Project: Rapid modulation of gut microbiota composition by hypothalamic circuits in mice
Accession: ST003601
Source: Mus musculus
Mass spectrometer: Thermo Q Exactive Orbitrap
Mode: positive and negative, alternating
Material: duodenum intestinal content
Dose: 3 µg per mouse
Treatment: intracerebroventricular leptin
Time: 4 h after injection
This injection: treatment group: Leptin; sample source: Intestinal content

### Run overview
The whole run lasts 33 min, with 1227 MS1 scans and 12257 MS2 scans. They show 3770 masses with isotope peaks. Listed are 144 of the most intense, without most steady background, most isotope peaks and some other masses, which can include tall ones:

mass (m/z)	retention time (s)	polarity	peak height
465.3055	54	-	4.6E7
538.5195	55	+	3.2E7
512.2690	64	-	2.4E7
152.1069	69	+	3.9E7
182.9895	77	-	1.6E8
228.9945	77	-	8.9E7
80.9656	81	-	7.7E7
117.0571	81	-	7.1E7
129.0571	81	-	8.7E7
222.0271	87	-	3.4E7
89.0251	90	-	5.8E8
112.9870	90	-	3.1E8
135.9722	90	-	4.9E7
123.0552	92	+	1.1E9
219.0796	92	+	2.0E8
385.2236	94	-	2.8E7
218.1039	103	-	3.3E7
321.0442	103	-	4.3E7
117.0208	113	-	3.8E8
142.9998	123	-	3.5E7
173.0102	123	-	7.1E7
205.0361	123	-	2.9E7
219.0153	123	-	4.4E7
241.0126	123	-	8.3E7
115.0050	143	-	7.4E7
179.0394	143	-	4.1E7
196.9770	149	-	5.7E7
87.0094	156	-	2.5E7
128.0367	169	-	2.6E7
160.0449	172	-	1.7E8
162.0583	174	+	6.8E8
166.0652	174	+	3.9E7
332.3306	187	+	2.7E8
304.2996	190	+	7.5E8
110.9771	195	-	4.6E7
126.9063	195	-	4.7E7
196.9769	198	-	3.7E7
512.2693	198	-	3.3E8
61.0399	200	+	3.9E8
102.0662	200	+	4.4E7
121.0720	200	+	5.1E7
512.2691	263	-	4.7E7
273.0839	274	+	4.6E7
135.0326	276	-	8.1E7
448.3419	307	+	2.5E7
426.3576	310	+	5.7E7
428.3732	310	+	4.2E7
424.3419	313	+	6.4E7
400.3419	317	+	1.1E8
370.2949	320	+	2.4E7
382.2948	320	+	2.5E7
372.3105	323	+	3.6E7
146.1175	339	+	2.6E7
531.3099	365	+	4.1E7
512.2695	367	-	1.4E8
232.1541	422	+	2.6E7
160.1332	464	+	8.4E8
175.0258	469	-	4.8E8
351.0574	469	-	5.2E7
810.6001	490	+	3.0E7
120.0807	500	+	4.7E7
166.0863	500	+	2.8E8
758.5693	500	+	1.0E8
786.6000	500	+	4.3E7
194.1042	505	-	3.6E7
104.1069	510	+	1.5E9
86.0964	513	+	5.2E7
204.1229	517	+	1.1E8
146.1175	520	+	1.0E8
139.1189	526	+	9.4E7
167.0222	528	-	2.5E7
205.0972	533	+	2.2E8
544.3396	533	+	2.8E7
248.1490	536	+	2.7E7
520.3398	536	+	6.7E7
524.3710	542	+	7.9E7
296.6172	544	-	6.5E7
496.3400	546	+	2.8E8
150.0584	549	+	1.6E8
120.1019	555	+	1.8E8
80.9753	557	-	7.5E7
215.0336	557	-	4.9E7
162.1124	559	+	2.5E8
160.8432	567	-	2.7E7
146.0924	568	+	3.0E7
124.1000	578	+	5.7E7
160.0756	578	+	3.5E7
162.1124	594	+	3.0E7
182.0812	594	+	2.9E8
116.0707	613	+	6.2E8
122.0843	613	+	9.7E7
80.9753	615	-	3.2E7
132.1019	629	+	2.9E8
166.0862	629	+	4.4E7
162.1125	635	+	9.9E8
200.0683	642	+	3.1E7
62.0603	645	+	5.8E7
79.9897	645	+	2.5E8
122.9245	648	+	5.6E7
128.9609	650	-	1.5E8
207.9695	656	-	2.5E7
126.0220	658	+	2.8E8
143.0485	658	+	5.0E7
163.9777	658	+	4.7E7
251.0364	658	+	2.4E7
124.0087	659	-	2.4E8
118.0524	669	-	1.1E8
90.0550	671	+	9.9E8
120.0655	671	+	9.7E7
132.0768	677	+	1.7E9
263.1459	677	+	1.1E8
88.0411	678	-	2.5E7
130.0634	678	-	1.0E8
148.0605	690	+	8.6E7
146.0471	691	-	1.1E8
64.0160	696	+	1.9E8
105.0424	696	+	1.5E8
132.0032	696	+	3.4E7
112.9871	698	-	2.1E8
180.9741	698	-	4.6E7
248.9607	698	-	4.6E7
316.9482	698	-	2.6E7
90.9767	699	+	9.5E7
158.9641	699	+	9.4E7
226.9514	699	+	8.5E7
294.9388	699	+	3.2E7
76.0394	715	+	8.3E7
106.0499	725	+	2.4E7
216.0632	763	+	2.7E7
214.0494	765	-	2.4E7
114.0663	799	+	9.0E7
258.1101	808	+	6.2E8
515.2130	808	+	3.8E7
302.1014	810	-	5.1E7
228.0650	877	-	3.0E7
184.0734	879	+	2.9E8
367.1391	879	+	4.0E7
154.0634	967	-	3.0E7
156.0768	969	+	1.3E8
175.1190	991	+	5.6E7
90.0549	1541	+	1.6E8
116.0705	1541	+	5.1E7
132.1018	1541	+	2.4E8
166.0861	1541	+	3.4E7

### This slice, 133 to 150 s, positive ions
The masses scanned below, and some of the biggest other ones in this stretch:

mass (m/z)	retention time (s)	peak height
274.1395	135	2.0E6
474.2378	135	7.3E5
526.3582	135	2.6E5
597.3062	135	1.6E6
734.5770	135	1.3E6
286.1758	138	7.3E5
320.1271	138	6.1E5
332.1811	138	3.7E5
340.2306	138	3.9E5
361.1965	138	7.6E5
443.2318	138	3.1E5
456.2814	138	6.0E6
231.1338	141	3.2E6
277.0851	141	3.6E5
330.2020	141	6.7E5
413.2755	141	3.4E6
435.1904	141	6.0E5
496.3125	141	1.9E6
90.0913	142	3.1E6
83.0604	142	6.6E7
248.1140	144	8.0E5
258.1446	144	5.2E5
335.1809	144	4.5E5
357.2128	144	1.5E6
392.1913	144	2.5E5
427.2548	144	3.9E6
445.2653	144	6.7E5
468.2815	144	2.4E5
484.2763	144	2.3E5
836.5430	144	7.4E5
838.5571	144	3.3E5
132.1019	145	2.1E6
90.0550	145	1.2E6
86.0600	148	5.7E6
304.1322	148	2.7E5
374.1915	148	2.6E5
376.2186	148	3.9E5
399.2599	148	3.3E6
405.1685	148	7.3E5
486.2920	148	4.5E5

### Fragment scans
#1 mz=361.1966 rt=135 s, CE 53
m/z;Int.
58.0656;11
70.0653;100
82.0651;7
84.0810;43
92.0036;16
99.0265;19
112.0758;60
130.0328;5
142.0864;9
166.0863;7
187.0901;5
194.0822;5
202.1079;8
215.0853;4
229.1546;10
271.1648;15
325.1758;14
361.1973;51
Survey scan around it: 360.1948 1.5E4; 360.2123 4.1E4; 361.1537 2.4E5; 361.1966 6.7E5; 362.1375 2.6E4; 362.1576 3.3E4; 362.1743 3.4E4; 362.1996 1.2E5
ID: Ion C16H29N2O7+; neutral C16H28N2O7, RDBE 4; structure open.
Peaks: 361.1973 C16H29N2O7+ precursor | 325.1758 C16H25N2O5+ loss of 2 H2O | 271.1648 C13H23N2O4+ loss of C3H6O3 | 229.1546 C11H21N2O3+ | 202.1079 C9H16NO4+ | 194.0822 C10H12NO3+ | 166.0863 C9H12NO2+ | 142.0864 C7H12NO2+ | 112.0758 C6H10NO+ | 84.0810 C5H10N+ | 82.0651 C5H8N+ | 70.0653 C4H8N+ | 58.0656 C3H8N+

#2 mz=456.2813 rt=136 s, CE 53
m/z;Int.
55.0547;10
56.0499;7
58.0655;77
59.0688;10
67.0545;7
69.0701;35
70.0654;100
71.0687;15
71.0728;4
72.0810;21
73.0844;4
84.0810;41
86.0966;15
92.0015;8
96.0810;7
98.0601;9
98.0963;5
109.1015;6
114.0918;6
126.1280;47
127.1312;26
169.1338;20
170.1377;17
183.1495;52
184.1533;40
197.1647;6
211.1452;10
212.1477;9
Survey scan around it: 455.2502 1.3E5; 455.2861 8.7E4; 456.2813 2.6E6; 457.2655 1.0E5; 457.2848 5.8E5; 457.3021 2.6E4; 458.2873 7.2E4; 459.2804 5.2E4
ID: Best ion formula, uncertain: C21H38N5O6+. This spectrum alone may not be enough to confirm it. (p = 0.76).
Peaks: 211.1452 C11H19N2O2+ | 197.1647 C11H21N2O+ | 183.1495 C10H19N2O+ | 169.1338 C9H17N2O+ | 126.1280 C8H16N+ | 114.0918 C6H12NO+ | 109.1015 C8H13+ | 98.0963 C6H12N+ | 98.0601 C5H8NO+ | 96.0810 C6H10N+ | 86.0966 C5H12N+ | 84.0810 C5H10N+ | 72.0810 C4H10N+ | 70.0654 C4H8N+ | 69.0701 C5H9+ | 67.0545 C5H7+ | 58.0655 C3H8N+ | 56.0499 C3H6N+ | 55.0547 C4H7+

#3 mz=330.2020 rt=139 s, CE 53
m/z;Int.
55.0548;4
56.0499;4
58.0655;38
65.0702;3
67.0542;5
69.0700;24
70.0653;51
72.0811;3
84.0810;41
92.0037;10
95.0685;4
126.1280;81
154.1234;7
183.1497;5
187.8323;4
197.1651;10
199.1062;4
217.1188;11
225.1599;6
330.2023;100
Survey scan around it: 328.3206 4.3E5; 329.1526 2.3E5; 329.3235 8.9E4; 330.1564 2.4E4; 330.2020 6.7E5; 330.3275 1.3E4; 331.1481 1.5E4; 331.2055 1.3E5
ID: Formula candidates: C15H28N3O5+, score 0.86. The first would be C15H27N3O5 as [M+H]+. Under C15H28N3O5+: assigned product ions: 225.1599 C12H21N2O2+, 217.1188 C9H17N2O4+, 197.1651 C11H21N2O+, 183.1497 C10H19N2O+, 154.1234 C9H16NO+, 126.1280 C8H16N+, 84.0810 C5H10N+, 72.0811 C4H10N+, 70.0653 C4H8N+, 69.0700 C5H9+, 67.0542 C5H7+, 58.0655 C3H8N+, 56.0499 C3H6N+, 55.0548 C4H7+.

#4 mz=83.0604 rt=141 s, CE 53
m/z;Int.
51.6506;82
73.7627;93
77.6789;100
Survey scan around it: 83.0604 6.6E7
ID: The ion is C4H7N2+. A better scan would help confirm this. Some main peaks are unassigned, so the spectrum may be mixed.

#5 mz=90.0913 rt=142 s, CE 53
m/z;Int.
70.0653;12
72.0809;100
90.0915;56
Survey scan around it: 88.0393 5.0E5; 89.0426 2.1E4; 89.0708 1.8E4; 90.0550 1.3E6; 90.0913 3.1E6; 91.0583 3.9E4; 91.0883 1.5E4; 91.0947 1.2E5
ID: Likely Dimethylethanolamine, CN(C)CCO (C4H11NO, [M+H]+). (p = 0.77). Likely class: Organonitrogen compounds.
Peaks: 90.0915 C4H12NO+ precursor | 72.0809 C4H10N+ loss of H2O
Ranked candidates for C4H11NO [M+H]+: Dimethylethanolamine, CN(C)CCO, p=77% | not listed, p=23%

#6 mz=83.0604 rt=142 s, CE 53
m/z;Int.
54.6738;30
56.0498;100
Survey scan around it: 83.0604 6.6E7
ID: C4H7N2+; most likely C4H6N2 as [M+H]+. No structure assigned. A better scan would help confirm this. (p = 0.82).
Peaks: 56.0498 C3H6N+ loss of HCN
Ranked candidates for C4H6N2 [M+H]+: Fomepizole, Cc1cn[nH]c1, p=25% | 1-Methylimidazole, Cn1ccnc1, p=5% | 4-methylimidazole, Cc1cnc[nH]1, p=5% | not listed, p=65%

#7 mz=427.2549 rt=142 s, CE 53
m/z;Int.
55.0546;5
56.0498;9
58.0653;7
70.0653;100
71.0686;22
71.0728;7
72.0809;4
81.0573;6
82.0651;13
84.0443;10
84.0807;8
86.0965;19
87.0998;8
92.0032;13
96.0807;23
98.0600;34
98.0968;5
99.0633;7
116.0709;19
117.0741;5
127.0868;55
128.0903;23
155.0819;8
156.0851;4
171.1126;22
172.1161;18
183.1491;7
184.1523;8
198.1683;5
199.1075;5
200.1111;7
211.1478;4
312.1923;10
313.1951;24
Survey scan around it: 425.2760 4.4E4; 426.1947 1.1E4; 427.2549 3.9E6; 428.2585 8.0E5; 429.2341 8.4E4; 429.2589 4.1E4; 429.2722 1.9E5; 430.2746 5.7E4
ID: Best ion formula, uncertain: C20H35N4O6+. (p = 0.57).
Peaks: 312.1923 C15H26N3O4+ | 211.1478 C16H19+ | 199.1075 C9H15N2O3+ | 183.1491 C10H19N2O+ | 171.1126 C8H15N2O2+ | 155.0819 C7H11N2O2+ | 127.0868 C6H11N2O+ | 116.0709 C5H10NO2+ | 98.0968 C6H12N+ | 98.0600 C5H8NO+ | 96.0807 C6H10N+ | 86.0965 C5H12N+ | 84.0807 C5H10N+ | 84.0443 C4H6NO+ | 82.0651 C5H8N+ | 72.0809 C4H10N+ | 70.0653 C4H8N+ | 58.0653 C3H8N+ | 56.0498 C3H6N+ | 55.0546 C4H7+
Ranked candidates for C20H34N4O6 [M+H]+: CC(C)CC(NC(=O)C1CCCN1C(=O)C(N)C(C)O)C(=O)N1CCCC1C(=O)O (in silico), p=6% | CCC(C)C(NC(=O)C1CCCN1C(=O)C(N)C(C)O)C(=O)N1CCCC1C(=O)O (in silico), p=5% | not listed, p=89%

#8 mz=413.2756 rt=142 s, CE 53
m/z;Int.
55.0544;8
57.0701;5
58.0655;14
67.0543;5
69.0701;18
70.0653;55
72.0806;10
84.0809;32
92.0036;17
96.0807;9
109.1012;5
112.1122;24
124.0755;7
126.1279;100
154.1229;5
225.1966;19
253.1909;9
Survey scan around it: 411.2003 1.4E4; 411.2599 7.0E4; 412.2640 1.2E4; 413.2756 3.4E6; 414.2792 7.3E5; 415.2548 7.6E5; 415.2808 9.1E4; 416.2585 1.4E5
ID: Formula candidates: C20H37N4O5+, score 0.68. The first would be C20H36N4O5 as [M+H]+. Under C20H37N4O5+: assigned product ions: 253.1909 C14H25N2O2+, 225.1966 C13H25N2O+, 154.1229 C9H16NO+, 126.1279 C8H16N+, 124.0755 C7H10NO+, 112.1122 C7H14N+, 109.1012 C8H13+, 96.0807 C6H10N+, 84.0809 C5H10N+, 72.0806 C4H10N+, 70.0653 C4H8N+, 69.0701 C5H9+, 67.0543 C5H7+, 58.0655 C3H8N+, 57.0701 C4H9+, 55.0544 C4H7+.

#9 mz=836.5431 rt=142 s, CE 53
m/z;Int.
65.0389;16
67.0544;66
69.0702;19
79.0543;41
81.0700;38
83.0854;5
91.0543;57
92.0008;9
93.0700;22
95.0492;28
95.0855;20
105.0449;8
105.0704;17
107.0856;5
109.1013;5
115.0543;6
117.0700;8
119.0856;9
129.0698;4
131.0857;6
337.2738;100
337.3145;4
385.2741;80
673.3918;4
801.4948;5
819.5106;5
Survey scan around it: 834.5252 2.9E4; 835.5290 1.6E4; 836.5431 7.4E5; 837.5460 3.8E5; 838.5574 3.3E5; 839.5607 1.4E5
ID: Best ion formula, uncertain: C46H79NO10P+.
Peaks: 385.2741 C25H37O3+ | 337.2738 C21H37O3+ | 131.0857 C10H11+ | 129.0698 C10H9+ | 119.0856 C9H11+ | 117.0700 C9H9+ | 115.0543 C9H7+ | 109.1013 C8H13+ | 107.0856 C8H11+ | 105.0704 C8H9+ | 95.0855 C7H11+ | 95.0492 C6H7O+ | 93.0700 C7H9+ | 91.0543 C7H7+ | 83.0854 C6H11+ | 81.0700 C6H9+ | 79.0543 C6H7+ | 69.0702 C5H9+ | 67.0544 C5H7+ | 65.0389 C5H5+

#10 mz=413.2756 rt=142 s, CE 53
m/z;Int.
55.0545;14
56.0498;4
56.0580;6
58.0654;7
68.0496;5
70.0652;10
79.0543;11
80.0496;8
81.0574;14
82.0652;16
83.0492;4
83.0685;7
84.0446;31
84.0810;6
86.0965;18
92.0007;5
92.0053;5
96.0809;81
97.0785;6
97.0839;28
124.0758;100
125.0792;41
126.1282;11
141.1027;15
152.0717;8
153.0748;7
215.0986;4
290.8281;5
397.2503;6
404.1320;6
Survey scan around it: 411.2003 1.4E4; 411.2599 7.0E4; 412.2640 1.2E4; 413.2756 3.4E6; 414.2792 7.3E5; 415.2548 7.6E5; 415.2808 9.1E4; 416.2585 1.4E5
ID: Low-mass fragments fit 141.1027 C7H13N2O+, 126.1282 C8H16N+, 124.0758 C7H10NO+, 96.0809 C6H10N+, 86.0965 C5H12N+, 84.0810 C5H10N+, 84.0446 C4H6NO+, 82.0652 C5H8N+, 80.0496 C5H6N+, 79.0543 C6H7+, 70.0652 C4H8N+, 68.0496 C4H6N+, 58.0654 C3H8N+, 55.0545 C4H7+.

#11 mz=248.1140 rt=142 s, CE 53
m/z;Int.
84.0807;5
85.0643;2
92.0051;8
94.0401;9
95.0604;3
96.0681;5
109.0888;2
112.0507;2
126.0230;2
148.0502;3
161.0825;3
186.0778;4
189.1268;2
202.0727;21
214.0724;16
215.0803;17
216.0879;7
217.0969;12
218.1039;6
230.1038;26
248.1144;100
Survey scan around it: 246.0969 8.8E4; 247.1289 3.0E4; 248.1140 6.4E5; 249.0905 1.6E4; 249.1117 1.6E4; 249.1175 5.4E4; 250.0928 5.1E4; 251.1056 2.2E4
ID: Best ion formula, uncertain: C11H14N5O2+. (p = 0.57).
Peaks: 248.1144 C11H14N5O2+ precursor | 230.1038 C11H12N5O+ loss of H2O | 218.1039 C10H12N5O+ loss of CH2O | 217.0969 C10H11N5O+• | 216.0879 C10H10N5O+ loss of CH4O | 215.0803 C10H9N5O+• | 214.0724 C10H8N5O+ | 202.0727 C9H8N5O+ loss of C2H6O | 186.0778 C9H8N5+ loss of C2H6O2 | 161.0825 C8H9N4+ loss of C3H5NO2 | 148.0502 C7H6N3O+ | 112.0507 C4H6N3O+ | 95.0604 C5H7N2+ | 94.0401 C4H4N3+ | 85.0643 C5H9O+ | 84.0807 C5H10N+
Ranked candidates for C11H13N5O2 [M+H]+: CC(CO)c1cn2c3nc[nH]c3c(=O)n(C)c2n1 (in silico), p=15% | not listed, p=85%

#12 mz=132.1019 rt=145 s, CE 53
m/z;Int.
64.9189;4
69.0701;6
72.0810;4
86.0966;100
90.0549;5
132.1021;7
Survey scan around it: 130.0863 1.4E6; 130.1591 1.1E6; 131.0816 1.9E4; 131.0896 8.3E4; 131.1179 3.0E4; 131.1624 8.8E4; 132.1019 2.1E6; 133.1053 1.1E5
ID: Tentatively Leucine, CC(C)CC(N)C(=O)O or a related isomer (C6H13NO2, [M+H]+). (p = 0.54).
Peaks: 132.1021 C6H14NO2+ precursor | 90.0549 C3H8NO2+ loss of C3H6 | 86.0966 C5H12N+ loss of CH2O2 | 72.0810 C4H10N+ loss of C2H4O2 | 69.0701 C5H9+ loss of CH5NO2
Ranked candidates for C6H13NO2 [M+H]+: Leucine, CC(C)CC(N)C(=O)O, p=28% | Isoleucine, CCC(C)C(N)C(=O)O, p=9% | not listed, p=63%

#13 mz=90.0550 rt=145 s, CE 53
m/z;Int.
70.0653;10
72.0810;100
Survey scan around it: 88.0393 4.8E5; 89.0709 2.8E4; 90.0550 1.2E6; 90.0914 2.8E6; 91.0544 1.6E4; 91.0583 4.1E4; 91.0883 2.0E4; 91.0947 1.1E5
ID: The ion is C3H8NO2+. Some main peaks are unassigned, so the spectrum may be mixed. The spectrum may be mixed.

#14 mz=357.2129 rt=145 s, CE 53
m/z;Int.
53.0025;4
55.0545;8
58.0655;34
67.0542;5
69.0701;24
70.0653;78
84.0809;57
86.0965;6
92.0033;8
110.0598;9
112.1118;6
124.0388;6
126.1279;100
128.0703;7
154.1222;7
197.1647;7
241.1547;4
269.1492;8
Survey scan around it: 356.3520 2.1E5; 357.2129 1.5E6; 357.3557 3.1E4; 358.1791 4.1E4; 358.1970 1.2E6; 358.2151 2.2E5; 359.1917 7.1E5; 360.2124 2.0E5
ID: Best ion formula, uncertain: C16H29N4O5+. This spectrum alone may not be enough to confirm it. (p = 0.83).
Peaks: 269.1492 C13H21N2O4+ loss of C3H8N2O | 241.1547 C12H21N2O3+ | 197.1647 C11H21N2O+ | 154.1222 C9H16NO+ | 128.0703 C6H10NO2+ | 126.1279 C8H16N+ | 124.0388 C6H6NO2+ | 112.1118 C7H14N+ | 110.0598 C6H8NO+ | 86.0965 C5H12N+ | 84.0809 C5H10N+ | 70.0653 C4H8N+ | 69.0701 C5H9+ | 67.0542 C5H7+ | 58.0655 C3H8N+ | 55.0545 C4H7+ | 53.0025 C3HO+
Ranked candidates for C16H28N4O5 [M+H]+: CC(=O)NC(C)C(=O)NC(CCCCN)C(=O)N1CCCC1C(=O)O (in silico), p=13% | not listed, p=87%

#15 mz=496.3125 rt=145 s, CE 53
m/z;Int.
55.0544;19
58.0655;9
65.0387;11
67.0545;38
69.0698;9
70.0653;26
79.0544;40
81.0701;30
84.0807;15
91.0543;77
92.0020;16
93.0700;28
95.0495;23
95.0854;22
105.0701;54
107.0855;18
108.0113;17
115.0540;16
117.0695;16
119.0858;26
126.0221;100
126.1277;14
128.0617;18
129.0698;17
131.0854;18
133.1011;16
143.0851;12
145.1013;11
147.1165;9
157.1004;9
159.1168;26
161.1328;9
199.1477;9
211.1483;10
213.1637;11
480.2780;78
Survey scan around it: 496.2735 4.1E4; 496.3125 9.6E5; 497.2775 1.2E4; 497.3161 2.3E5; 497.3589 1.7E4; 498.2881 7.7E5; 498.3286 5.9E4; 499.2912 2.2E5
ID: Low-mass fragments fit 161.1328 C12H17+, 159.1168 C12H15+, 145.1013 C11H13+, 133.1011 C10H13+, 131.0854 C10H11+, 129.0698 C10H9+, 126.1277 C8H16N+, 119.0858 C9H11+, 115.0540 C9H7+, 107.0855 C8H11+, 105.0701 C8H9+, 95.0854 C7H11+, 95.0495 C6H7O+, 93.0700 C7H9+, 91.0543 C7H7+, 84.0807 C5H10N+, 81.0701 C6H9+, 79.0544 C6H7+, 70.0653 C4H8N+, 69.0698 C5H9+, 67.0545 C5H7+, 65.0387 C5H5+, 58.0655 C3H8N+, 55.0544 C4H7+.

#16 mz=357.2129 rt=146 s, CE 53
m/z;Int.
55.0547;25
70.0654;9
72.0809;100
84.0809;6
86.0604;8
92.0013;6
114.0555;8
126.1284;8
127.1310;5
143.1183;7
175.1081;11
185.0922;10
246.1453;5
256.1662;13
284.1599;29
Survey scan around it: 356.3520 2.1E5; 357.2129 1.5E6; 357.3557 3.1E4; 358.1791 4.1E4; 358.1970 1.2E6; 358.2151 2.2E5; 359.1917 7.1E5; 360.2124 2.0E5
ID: Best ion formula, uncertain: C16H29N4O5+. This spectrum alone may not be enough to confirm it. (p = 0.83).
Peaks: 284.1599 C13H22N3O4+ loss of C3H7NO | 256.1662 C12H22N3O3+ | 246.1453 C10H20N3O4+ | 185.0922 C8H13N2O3+ | 175.1081 C7H15N2O3+ | 143.1183 C7H15N2O+ | 126.1284 C8H16N+ | 114.0555 C5H8NO2+ | 86.0604 C4H8NO+ | 84.0809 C5H10N+ | 72.0809 C4H10N+ | 70.0654 C4H8N+ | 55.0547 C4H7+

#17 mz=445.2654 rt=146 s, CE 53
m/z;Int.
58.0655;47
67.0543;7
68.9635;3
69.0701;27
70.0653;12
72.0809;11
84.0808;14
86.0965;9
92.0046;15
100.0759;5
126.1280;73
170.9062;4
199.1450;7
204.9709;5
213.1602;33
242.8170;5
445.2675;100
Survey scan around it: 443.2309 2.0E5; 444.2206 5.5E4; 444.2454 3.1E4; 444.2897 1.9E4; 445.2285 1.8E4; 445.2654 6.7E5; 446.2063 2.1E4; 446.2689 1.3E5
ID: Best ion formula, uncertain: C20H37N4O7+. This spectrum alone may not be enough to confirm it. (p = 0.61).
Peaks: 445.2675 C20H37N4O7+ precursor | 213.1602 C11H21N2O2+ | 199.1450 C10H19N2O2+ | 126.1280 C8H16N+ | 100.0759 C5H10NO+ | 86.0965 C5H12N+ | 84.0808 C5H10N+ | 72.0809 C4H10N+ | 70.0653 C4H8N+ | 69.0701 C5H9+ | 67.0543 C5H7+ | 58.0655 C3H8N+

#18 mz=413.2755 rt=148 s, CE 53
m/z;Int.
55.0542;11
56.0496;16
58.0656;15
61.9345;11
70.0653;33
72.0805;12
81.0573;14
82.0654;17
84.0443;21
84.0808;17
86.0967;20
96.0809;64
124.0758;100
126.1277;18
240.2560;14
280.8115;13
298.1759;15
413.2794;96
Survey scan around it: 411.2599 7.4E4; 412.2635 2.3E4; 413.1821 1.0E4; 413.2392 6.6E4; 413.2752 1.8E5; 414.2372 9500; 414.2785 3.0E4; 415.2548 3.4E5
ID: Formula candidates: C20H37N4O5+, score 0.79. The first would be C20H36N4O5 as [M+H]+. Under C20H37N4O5+: fragment formulas: 298.1759 C14H24N3O4+, 126.1277 C8H16N+, 124.0758 C7H10NO+, 96.0809 C6H10N+, 86.0967 C5H12N+, 84.0808 C5H10N+, 84.0443 C4H6NO+, 82.0654 C5H8N+, 72.0805 C4H10N+, 70.0653 C4H8N+, 58.0656 C3H8N+, 56.0496 C3H6N+, 55.0542 C4H7+.

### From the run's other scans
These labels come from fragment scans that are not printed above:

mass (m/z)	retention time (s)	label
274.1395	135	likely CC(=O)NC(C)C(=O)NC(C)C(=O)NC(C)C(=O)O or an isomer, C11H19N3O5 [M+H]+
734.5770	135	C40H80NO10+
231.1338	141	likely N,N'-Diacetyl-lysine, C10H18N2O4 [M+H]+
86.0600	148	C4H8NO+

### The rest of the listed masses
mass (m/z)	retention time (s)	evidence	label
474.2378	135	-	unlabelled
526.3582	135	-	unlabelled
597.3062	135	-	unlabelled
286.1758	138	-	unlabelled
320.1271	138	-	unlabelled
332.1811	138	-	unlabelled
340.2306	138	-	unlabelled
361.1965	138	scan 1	C16H29N2O7+
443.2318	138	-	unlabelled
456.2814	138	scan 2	tentatively C21H38N5O6+
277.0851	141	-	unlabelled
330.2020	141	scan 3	unlabelled
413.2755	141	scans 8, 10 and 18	unlabelled
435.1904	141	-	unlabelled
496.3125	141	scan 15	unlabelled
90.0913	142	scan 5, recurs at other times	likely Dimethylethanolamine, C4H11NO [M+H]+ (perhaps background, or a peak's tail)
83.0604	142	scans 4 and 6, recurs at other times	probably C4H6N2 [M+H]+ (perhaps background, or a peak's tail)
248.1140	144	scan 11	tentatively C11H14N5O2+
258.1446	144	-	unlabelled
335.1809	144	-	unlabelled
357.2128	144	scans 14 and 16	tentatively C16H29N4O5+
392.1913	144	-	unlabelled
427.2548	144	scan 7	tentatively C20H35N4O6+
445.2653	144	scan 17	tentatively C20H37N4O7+
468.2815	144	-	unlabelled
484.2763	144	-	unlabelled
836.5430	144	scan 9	tentatively C46H79NO10P+
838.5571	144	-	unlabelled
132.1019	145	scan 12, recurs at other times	tentatively Leucine or an isomer, C6H13NO2 [M+H]+ (perhaps background, or a peak's tail)
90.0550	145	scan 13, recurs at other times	probably C3H8NO2+ (the spectrum may be mixed) (perhaps background, or a peak's tail)
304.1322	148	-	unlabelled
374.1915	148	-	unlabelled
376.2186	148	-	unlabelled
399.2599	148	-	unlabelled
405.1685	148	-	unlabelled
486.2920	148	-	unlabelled